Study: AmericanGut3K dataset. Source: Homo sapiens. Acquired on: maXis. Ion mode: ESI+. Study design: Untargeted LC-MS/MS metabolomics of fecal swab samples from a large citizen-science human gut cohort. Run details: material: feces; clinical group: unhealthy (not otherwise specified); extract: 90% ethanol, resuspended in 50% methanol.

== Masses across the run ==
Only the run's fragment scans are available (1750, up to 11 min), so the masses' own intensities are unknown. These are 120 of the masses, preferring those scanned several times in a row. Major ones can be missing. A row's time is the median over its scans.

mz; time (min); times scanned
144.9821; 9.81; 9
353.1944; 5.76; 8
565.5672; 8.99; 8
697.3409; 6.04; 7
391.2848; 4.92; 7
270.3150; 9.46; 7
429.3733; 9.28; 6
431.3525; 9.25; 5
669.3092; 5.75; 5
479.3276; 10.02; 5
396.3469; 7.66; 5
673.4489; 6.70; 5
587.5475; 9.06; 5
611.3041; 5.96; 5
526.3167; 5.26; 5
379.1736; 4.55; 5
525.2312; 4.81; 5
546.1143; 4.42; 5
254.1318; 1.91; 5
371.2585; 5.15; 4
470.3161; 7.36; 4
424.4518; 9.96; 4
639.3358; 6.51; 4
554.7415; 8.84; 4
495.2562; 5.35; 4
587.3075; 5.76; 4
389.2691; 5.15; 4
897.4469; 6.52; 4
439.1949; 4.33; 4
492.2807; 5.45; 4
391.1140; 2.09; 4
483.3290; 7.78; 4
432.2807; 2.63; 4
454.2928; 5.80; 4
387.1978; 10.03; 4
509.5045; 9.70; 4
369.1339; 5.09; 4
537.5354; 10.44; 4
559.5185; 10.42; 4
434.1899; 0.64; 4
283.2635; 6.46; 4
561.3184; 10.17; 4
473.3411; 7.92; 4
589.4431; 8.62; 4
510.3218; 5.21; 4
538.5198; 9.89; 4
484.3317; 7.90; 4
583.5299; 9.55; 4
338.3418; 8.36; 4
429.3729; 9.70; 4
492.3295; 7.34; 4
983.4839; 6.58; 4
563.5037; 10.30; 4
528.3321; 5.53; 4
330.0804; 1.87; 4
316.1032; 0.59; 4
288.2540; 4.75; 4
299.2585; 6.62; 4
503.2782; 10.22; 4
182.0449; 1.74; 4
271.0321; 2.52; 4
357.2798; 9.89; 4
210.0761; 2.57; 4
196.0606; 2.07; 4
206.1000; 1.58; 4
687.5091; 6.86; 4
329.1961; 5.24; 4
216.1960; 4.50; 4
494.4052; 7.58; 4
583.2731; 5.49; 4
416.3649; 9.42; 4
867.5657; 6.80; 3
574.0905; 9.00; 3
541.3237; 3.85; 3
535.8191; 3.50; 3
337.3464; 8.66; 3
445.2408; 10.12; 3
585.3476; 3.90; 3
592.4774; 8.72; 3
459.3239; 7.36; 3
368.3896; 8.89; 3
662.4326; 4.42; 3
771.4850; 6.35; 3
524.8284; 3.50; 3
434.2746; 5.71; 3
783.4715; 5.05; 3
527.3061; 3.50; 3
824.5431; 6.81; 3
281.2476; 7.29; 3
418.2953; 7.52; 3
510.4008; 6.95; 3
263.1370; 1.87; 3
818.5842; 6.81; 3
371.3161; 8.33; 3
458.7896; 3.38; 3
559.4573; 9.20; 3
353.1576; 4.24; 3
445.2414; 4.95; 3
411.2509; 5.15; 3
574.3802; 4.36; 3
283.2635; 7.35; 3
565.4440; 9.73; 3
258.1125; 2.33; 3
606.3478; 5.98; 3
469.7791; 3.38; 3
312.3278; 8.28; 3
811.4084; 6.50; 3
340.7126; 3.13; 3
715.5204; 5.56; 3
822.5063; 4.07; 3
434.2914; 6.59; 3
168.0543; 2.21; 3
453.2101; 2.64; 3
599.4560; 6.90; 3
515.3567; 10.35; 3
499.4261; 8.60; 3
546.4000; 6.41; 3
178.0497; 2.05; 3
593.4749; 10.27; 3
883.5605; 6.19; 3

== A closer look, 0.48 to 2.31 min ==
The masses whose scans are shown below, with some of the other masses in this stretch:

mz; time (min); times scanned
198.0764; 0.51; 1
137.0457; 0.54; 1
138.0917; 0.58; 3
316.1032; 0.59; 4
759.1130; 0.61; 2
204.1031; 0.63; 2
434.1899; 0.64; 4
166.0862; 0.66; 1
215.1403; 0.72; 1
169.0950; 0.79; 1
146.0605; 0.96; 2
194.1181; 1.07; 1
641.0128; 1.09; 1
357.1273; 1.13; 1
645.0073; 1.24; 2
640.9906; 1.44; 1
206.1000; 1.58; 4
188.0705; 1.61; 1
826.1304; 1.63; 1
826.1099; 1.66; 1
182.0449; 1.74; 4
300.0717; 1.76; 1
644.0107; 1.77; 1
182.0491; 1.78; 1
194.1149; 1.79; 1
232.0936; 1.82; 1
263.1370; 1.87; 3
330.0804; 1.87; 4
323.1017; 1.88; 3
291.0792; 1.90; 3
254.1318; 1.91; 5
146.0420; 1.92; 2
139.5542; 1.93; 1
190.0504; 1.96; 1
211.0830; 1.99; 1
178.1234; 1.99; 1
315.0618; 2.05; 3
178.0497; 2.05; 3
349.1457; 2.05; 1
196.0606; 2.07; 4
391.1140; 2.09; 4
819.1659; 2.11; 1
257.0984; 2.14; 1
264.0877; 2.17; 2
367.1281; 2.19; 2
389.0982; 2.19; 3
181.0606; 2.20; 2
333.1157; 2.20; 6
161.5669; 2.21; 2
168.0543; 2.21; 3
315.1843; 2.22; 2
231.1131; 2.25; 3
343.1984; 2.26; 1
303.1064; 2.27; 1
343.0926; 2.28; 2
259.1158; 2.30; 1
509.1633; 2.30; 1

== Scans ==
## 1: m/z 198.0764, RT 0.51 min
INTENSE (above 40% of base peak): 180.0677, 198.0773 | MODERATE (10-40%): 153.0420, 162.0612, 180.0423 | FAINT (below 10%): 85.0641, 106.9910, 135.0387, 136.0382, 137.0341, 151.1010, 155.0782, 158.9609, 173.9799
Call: Ion formula probably C9H12NO4+.

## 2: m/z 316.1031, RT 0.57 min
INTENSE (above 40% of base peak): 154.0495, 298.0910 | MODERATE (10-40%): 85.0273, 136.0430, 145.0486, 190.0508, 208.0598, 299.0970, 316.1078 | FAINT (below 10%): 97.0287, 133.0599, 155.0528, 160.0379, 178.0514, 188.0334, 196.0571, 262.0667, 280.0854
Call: C13H18NO8+; most likely C13H17NO8 as [M+H]+. No structure assigned.
Structure candidates for C13H17NO8 [M+H]+, most likely first: 11% O=C(O)c1cc(NC2OC(CO)C(O)C(O)C2O)ccc1O; 6% O=C(O)c1ccc(O)c(NC2OC(CO)C(O)C(O)C2O)c1 (in silico); 3% O=C(O)c1ccc(NC2OC(CO)C(O)C(O)C2O)cc1O; 3% O=C(O)c1cccc(NOC2OC(CO)C(O)C(O)C2O)c1; 77% other
Peaks: 85.0273 C4H5O2+; 97.0287 C5H5O2+; 145.0486 C6H9O4+; 154.0495 C7H8NO3+; 188.0334 C10H6NO3+; 190.0508 C10H8NO3+; 208.0598 C10H10NO4+; 298.0910 C13H16NO7+

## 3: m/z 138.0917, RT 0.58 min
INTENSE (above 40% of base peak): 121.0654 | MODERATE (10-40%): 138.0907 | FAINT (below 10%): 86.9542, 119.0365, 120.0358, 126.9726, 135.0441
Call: The ion is C8H12NO+.
Peaks: 121.0654 C8H9O+; 138.0907 C8H12NO+ precursor

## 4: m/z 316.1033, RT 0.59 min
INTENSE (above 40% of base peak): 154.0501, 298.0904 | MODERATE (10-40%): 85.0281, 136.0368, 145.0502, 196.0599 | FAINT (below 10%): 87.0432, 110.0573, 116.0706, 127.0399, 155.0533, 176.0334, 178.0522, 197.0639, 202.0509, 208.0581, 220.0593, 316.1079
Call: C13H18NO8+; most likely C13H17NO8 as [M+H]+. No structure assigned.
Structure candidates for C13H17NO8 [M+H]+, most likely first: 11% O=C(O)c1cc(NC2OC(CO)C(O)C(O)C2O)ccc1O; 6% O=C(O)c1ccc(O)c(NC2OC(CO)C(O)C(O)C2O)c1 (in silico); 3% O=C(O)c1ccc(NC2OC(CO)C(O)C(O)C2O)cc1O; 3% O=C(O)c1cccc(NOC2OC(CO)C(O)C(O)C2O)c1; 77% other
Peaks: 85.0281 C4H5O2+; 87.0432 C4H7O2+; 116.0706 C5H10NO2+; 127.0399 C6H7O3+; 145.0502 C6H9O4+; 154.0501 C7H8NO3+; 196.0599 C9H10NO4+; 202.0509 C11H8NO3+; 220.0593 C11H10NO4+; 298.0904 C13H16NO7+

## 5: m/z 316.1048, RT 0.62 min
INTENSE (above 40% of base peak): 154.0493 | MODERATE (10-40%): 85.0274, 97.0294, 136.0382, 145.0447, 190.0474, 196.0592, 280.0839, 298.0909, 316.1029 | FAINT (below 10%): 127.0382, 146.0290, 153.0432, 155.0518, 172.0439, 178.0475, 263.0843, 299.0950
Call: C13H18NO8+; most likely C13H17NO8 as [M+H]+. No structure assigned.
Structure candidates for C13H17NO8 [M+H]+, most likely first: 11% O=C(O)c1cc(NC2OC(CO)C(O)C(O)C2O)ccc1O; 6% O=C(O)c1ccc(O)c(NC2OC(CO)C(O)C(O)C2O)c1 (in silico); 3% O=C(O)c1ccc(NC2OC(CO)C(O)C(O)C2O)cc1O; 3% O=C(O)c1cccc(NOC2OC(CO)C(O)C(O)C2O)c1; 77% other
Peaks: 85.0274 C4H5O2+; 127.0382 C6H7O3+; 136.0382 C7H6NO2+; 154.0493 C7H8NO3+; 196.0592 C9H10NO4+; 298.0909 C13H16NO7+; 316.1029 C13H18NO8+ precursor

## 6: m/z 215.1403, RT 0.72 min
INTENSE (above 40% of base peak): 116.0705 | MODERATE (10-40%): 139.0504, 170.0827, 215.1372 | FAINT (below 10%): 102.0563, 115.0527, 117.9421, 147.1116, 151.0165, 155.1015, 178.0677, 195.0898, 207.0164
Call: C10H19N2O3+; most likely C10H18N2O3 as [M+H]+. No structure assigned. A better scan would help confirm this.
Peaks: 116.0705 C5H10NO2+; 215.1372 C10H19N2O3+ precursor

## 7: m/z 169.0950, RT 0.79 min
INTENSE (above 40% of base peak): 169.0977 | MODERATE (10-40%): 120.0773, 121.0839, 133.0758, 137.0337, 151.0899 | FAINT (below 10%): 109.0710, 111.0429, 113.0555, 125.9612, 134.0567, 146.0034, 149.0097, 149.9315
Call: Neutral losses: H2O + NH3 to 134.0567.

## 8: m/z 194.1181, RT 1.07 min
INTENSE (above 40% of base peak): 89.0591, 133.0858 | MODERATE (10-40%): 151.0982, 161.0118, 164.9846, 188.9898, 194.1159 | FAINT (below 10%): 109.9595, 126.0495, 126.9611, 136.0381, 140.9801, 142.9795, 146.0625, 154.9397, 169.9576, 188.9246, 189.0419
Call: Ion formula probably C11H16NO2+.
Peaks: 151.0982 C9H13NO+•; 194.1159 C11H16NO2+ precursor

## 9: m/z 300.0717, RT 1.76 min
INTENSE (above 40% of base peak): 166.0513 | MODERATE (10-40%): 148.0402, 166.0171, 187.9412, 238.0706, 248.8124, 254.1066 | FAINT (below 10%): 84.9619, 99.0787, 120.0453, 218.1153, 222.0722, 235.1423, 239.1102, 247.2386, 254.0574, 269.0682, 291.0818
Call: Ion formula probably C12H14NO8+.

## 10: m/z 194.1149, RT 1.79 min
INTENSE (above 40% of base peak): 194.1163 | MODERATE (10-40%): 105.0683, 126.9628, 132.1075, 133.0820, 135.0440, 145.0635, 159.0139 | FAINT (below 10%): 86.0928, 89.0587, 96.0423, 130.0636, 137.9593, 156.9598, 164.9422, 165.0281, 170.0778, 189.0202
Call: Ion formula probably C9H17NNaO2+. A better scan would help confirm this.

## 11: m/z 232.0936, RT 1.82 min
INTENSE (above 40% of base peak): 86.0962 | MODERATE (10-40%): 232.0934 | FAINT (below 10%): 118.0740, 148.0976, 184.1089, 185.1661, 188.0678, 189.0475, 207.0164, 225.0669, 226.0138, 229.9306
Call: Small ions: 148.0976 C6H14NO3+, 86.0962 C5H12N+. Commonly read as 86.0962 (leucine or isoleucine immonium), though other structures fit.

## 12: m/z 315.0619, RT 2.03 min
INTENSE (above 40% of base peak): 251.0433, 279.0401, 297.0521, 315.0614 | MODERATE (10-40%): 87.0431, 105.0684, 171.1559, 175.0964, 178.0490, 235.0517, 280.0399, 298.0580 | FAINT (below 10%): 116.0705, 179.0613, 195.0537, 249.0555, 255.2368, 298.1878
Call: C15H11N2O6+; most likely C15H10N2O6 as [M+H]+. No structure assigned.
Peaks: 178.0490 C9H8NO3+; 179.0613 C12H7N2+; 251.0433 C11H9NO6+•; 297.0521 C15H9N2O5+; 315.0614 C15H11N2O6+ precursor

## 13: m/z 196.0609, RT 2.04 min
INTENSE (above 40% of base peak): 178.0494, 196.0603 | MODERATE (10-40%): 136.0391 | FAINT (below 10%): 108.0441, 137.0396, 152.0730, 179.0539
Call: The ion is C9H10NO4+.
Peaks: 136.0391 C7H6NO2+; 178.0494 C9H8NO3+; 196.0603 C9H10NO4+ precursor

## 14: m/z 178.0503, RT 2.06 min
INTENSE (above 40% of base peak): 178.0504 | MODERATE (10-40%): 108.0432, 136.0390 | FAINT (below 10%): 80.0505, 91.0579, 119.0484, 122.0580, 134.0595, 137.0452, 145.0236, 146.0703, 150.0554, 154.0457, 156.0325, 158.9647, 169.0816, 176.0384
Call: The ion is C9H8NO3+. A better scan would help confirm this.
Peaks: 134.0595 C8H8NO+; 136.0390 C7H6NO2+; 150.0554 C8H8NO2+; 178.0504 C9H8NO3+ precursor

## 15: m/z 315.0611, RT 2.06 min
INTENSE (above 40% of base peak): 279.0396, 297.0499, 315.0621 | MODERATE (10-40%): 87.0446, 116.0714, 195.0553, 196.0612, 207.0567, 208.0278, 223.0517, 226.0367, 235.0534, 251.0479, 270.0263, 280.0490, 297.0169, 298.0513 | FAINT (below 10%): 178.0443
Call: Ion formula probably C15H11N2O6+.
Peaks: 195.0553 C12H7N2O+; 280.0490 C15H8N2O4+•; 297.0499 C15H9N2O5+; 315.0621 C15H11N2O6+ precursor

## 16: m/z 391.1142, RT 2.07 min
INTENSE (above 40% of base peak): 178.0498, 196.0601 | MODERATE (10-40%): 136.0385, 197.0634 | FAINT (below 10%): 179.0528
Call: The ion is C18H19N2O8+. Class: Benzene and substituted derivatives.
Peaks: 136.0385 C7H6NO2+; 178.0498 C9H8NO3+; 196.0601 C9H10NO4+

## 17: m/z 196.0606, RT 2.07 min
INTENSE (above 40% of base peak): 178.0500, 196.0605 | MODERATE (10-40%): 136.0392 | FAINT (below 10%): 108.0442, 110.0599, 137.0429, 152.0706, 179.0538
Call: The ion is C9H10NO4+.
Peaks: 136.0392 C7H6NO2+; 152.0706 C8H10NO2+; 178.0500 C9H8NO3+; 196.0605 C9H10NO4+ precursor

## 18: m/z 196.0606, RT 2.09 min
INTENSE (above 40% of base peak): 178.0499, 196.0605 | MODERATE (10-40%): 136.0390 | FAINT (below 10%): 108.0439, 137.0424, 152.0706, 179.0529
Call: The ion is C9H10NO4+.
Peaks: 136.0390 C7H6NO2+; 152.0706 C8H10NO2+; 178.0499 C9H8NO3+; 196.0605 C9H10NO4+ precursor

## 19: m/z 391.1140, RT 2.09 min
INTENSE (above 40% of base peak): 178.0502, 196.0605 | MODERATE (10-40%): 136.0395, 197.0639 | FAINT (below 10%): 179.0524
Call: The ion is C18H19N2O8+.
Peaks: 136.0395 C7H6NO2+; 178.0502 C9H8NO3+; 196.0605 C9H10NO4+

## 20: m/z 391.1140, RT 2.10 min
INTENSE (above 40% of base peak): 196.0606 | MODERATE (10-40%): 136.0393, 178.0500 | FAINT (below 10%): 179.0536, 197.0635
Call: The ion is C18H19N2O8+. Class: Benzene and substituted derivatives.
Peaks: 136.0393 C7H6NO2+; 178.0500 C9H8NO3+; 196.0606 C9H10NO4+

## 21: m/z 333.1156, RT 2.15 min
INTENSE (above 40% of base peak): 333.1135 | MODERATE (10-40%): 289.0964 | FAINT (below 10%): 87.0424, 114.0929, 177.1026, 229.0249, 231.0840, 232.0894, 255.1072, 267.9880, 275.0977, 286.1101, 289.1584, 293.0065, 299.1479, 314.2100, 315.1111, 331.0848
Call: Ion formula probably C12H22NaO9+. A better scan would help confirm this.

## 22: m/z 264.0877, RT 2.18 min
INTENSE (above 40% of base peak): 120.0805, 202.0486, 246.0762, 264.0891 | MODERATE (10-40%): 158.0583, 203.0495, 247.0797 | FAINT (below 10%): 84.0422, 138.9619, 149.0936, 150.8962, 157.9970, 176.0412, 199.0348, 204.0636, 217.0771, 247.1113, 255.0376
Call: Neutral losses: H2O to 246.0762. Candidate ion formulas, none certain: C13H14NO5+, score 0.83. Top candidate: [M+H]+ of C13H13NO5. Assuming C13H14NO5+: fragments: 246.0762 C13H12NO4+, 202.0486 C11H8NO3+, 120.0805 C8H10N+.

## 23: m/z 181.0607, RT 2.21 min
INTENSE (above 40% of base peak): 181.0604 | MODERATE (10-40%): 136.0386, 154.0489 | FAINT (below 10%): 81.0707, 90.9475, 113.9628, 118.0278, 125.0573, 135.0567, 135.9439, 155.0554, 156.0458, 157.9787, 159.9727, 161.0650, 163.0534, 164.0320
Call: C8H9N2O3+; most likely C8H8N2O3 as [M+H]+. No structure assigned. A better scan would help confirm this.
Peaks: 81.0707 C6H9+; 118.0278 C7H4NO+; 136.0386 C7H6NO2+; 154.0489 C7H8NO3+; 181.0604 C8H9N2O3+ precursor

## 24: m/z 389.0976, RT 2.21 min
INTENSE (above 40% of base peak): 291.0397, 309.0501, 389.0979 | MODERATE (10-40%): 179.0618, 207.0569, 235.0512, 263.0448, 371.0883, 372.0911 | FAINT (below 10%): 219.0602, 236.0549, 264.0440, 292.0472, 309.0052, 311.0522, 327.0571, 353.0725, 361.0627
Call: C18H17N2O8+; most likely C18H16N2O8 as [M+H]+. No structure assigned.
Peaks: 219.0602 C7H11N2O6+; 309.0501 C16H9N2O5+; 371.0883 C18H15N2O7+; 389.0979 C18H17N2O8+ precursor

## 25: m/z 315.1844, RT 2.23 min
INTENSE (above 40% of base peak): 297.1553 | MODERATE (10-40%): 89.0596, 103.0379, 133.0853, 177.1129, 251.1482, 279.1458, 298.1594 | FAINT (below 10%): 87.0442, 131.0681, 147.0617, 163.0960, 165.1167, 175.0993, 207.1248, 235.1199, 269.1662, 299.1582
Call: Likely magnesium adduct ion: MgC15H31O3S+.

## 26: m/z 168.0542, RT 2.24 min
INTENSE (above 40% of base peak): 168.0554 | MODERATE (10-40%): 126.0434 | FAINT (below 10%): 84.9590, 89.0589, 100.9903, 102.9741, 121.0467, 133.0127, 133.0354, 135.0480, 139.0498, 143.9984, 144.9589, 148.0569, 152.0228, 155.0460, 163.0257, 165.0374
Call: Neutral losses: C2H2O to 126.0434. Small ions: 139.0498 C6H7N2O2+, 89.0589 C4H9O2+. Commonly read as 89.0589 (polyethylene glycol unit), though other structures fit.

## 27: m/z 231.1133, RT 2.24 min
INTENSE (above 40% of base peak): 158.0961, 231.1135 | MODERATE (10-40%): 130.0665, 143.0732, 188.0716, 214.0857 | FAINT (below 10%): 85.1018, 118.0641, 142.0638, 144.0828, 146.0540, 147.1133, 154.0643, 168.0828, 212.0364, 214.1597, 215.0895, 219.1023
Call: [M+H]+ of C13H14N2O2; best candidate, uncertain: Tetrahydroharman-3-carboxylic acid, CC1NC(C(=O)O)Cc2c1[nH]c1ccccc21. A better scan would help confirm this.
Structure candidates for C13H14N2O2 [M+H]+, most likely first: 70% Tetrahydroharman-3-carboxylic acid, CC1NC(C(=O)O)Cc2c1[nH]c1ccccc21; 30% other
Peaks: 118.0641 C8H8N+; 143.0732 C10H9N+•; 154.0643 C11H8N+; 158.0961 C11H12N+; 188.0716 C11H10NO2+; 214.0857 C13H12NO2+; 231.1135 C13H15N2O2+ precursor

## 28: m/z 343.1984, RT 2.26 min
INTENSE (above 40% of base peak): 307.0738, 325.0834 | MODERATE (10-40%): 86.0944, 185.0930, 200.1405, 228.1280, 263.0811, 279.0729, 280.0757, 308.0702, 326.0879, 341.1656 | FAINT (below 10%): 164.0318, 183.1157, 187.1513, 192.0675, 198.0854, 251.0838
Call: Ion formula probably C15H27N4O5+. A better scan would help confirm this. Much of the strong signal is not assigned to this ion.

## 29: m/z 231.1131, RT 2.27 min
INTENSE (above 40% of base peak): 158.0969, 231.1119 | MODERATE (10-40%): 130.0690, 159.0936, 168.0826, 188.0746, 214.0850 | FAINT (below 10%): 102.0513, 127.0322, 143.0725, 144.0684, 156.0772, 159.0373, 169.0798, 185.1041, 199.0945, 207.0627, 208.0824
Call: [M+H]+ of C13H14N2O2; best candidate, uncertain: Tetrahydroharman-3-carboxylic acid, CC1NC(C(=O)O)Cc2c1[nH]c1ccccc21. Class: Harmala alkaloids. A better scan would help confirm this.
Structure candidates for C13H14N2O2 [M+H]+, most likely first: 70% Tetrahydroharman-3-carboxylic acid, CC1NC(C(=O)O)Cc2c1[nH]c1ccccc21; 30% other
Peaks: 158.0969 C11H12N+; 214.0850 C13H12NO2+; 231.1119 C13H15N2O2+ precursor

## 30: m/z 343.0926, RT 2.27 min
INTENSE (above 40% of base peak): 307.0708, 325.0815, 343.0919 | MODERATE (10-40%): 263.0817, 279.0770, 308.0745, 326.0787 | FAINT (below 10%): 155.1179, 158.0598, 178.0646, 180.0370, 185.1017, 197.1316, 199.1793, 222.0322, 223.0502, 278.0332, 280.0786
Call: C17H15N2O6+; most likely C17H14N2O6 as [M+H]+. No structure assigned.
Peaks: 158.0598 C10H8NO+; 178.0646 C13H8N+; 223.0502 C13H7N2O2+; 263.0817 C16H11N2O2+; 279.0770 C16H11N2O3+; 307.0708 C17H11N2O4+; 325.0815 C17H13N2O5+; 343.0919 C17H15N2O6+ precursor

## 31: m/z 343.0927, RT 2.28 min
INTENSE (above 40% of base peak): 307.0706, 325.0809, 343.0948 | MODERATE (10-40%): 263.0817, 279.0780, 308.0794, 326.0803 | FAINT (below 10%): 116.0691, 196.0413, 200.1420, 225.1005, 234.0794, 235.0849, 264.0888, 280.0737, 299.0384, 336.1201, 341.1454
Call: Neutral losses: H2O to 325.0809, 2 H2O to 307.0706, CH2O2 + H2O to 279.0780. Candidate ion formulas, none certain: C17H15N2O6+, score 0.85. Top candidate: [M+H]+ of C17H14N2O6. Assuming C17H15N2O6+: fragments: 325.0809 C17H13N2O5+, 307.0706 C17H11N2O4+, 279.0780 C16H11N2O3+, 263.0817 C16H11N2O2+, 235.0849 C15H11N2O+.

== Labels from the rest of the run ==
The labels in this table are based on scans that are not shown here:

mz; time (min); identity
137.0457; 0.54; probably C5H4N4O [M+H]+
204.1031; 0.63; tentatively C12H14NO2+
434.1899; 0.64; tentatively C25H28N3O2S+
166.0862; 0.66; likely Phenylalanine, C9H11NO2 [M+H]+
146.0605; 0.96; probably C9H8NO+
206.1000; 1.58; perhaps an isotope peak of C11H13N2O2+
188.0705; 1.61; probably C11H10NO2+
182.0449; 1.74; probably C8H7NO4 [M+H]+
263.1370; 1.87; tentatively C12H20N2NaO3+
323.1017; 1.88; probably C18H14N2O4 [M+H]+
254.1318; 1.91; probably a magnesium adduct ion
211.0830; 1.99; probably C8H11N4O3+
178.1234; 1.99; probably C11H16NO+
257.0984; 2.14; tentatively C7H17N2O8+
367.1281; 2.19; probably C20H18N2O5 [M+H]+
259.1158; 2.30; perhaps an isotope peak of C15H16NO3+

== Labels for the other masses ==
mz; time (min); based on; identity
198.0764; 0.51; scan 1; tentatively C9H12NO4+
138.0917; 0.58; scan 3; C8H12NO+
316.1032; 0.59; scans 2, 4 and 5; probably C13H17NO8 [M+H]+
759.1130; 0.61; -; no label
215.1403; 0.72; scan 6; probably C10H18N2O3 [M+H]+
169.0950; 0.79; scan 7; no label
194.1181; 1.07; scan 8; tentatively C11H16NO2+
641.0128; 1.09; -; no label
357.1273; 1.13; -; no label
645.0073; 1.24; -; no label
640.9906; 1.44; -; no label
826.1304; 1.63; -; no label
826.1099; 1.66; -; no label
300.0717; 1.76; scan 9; tentatively C12H14NO8+
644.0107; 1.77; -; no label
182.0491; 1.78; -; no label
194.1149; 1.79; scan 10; tentatively C9H17NNaO2+
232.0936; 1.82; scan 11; no label
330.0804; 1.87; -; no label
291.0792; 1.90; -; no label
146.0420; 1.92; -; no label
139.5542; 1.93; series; probably a PEG-type polymer or detergent, one of a series with steps of C2H4O
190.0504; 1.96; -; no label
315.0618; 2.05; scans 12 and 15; probably C15H10N2O6 [M+H]+
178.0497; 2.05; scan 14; probably C9H8NO3+
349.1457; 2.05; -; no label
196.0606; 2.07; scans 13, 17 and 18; C9H10NO4+
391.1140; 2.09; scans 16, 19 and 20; C18H19N2O8+
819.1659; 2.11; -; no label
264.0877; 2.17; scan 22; no label
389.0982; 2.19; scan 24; probably C18H16N2O8 [M+H]+
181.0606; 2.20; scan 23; probably C8H8N2O3 [M+H]+
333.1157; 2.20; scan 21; tentatively C12H22NaO9+
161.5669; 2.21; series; probably a PEG-type polymer or detergent, one of a series with steps of C2H4O
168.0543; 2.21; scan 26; no label
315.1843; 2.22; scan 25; probably a magnesium adduct ion, in a PEG-type series, so probably a contaminant
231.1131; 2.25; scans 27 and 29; tentatively Tetrahydroharman-3-carboxylic acid, C13H14N2O2 [M+H]+
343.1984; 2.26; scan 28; tentatively C15H27N4O5+ (the spectrum may be mixed)
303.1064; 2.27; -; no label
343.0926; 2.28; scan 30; probably C17H14N2O6 [M+H]+
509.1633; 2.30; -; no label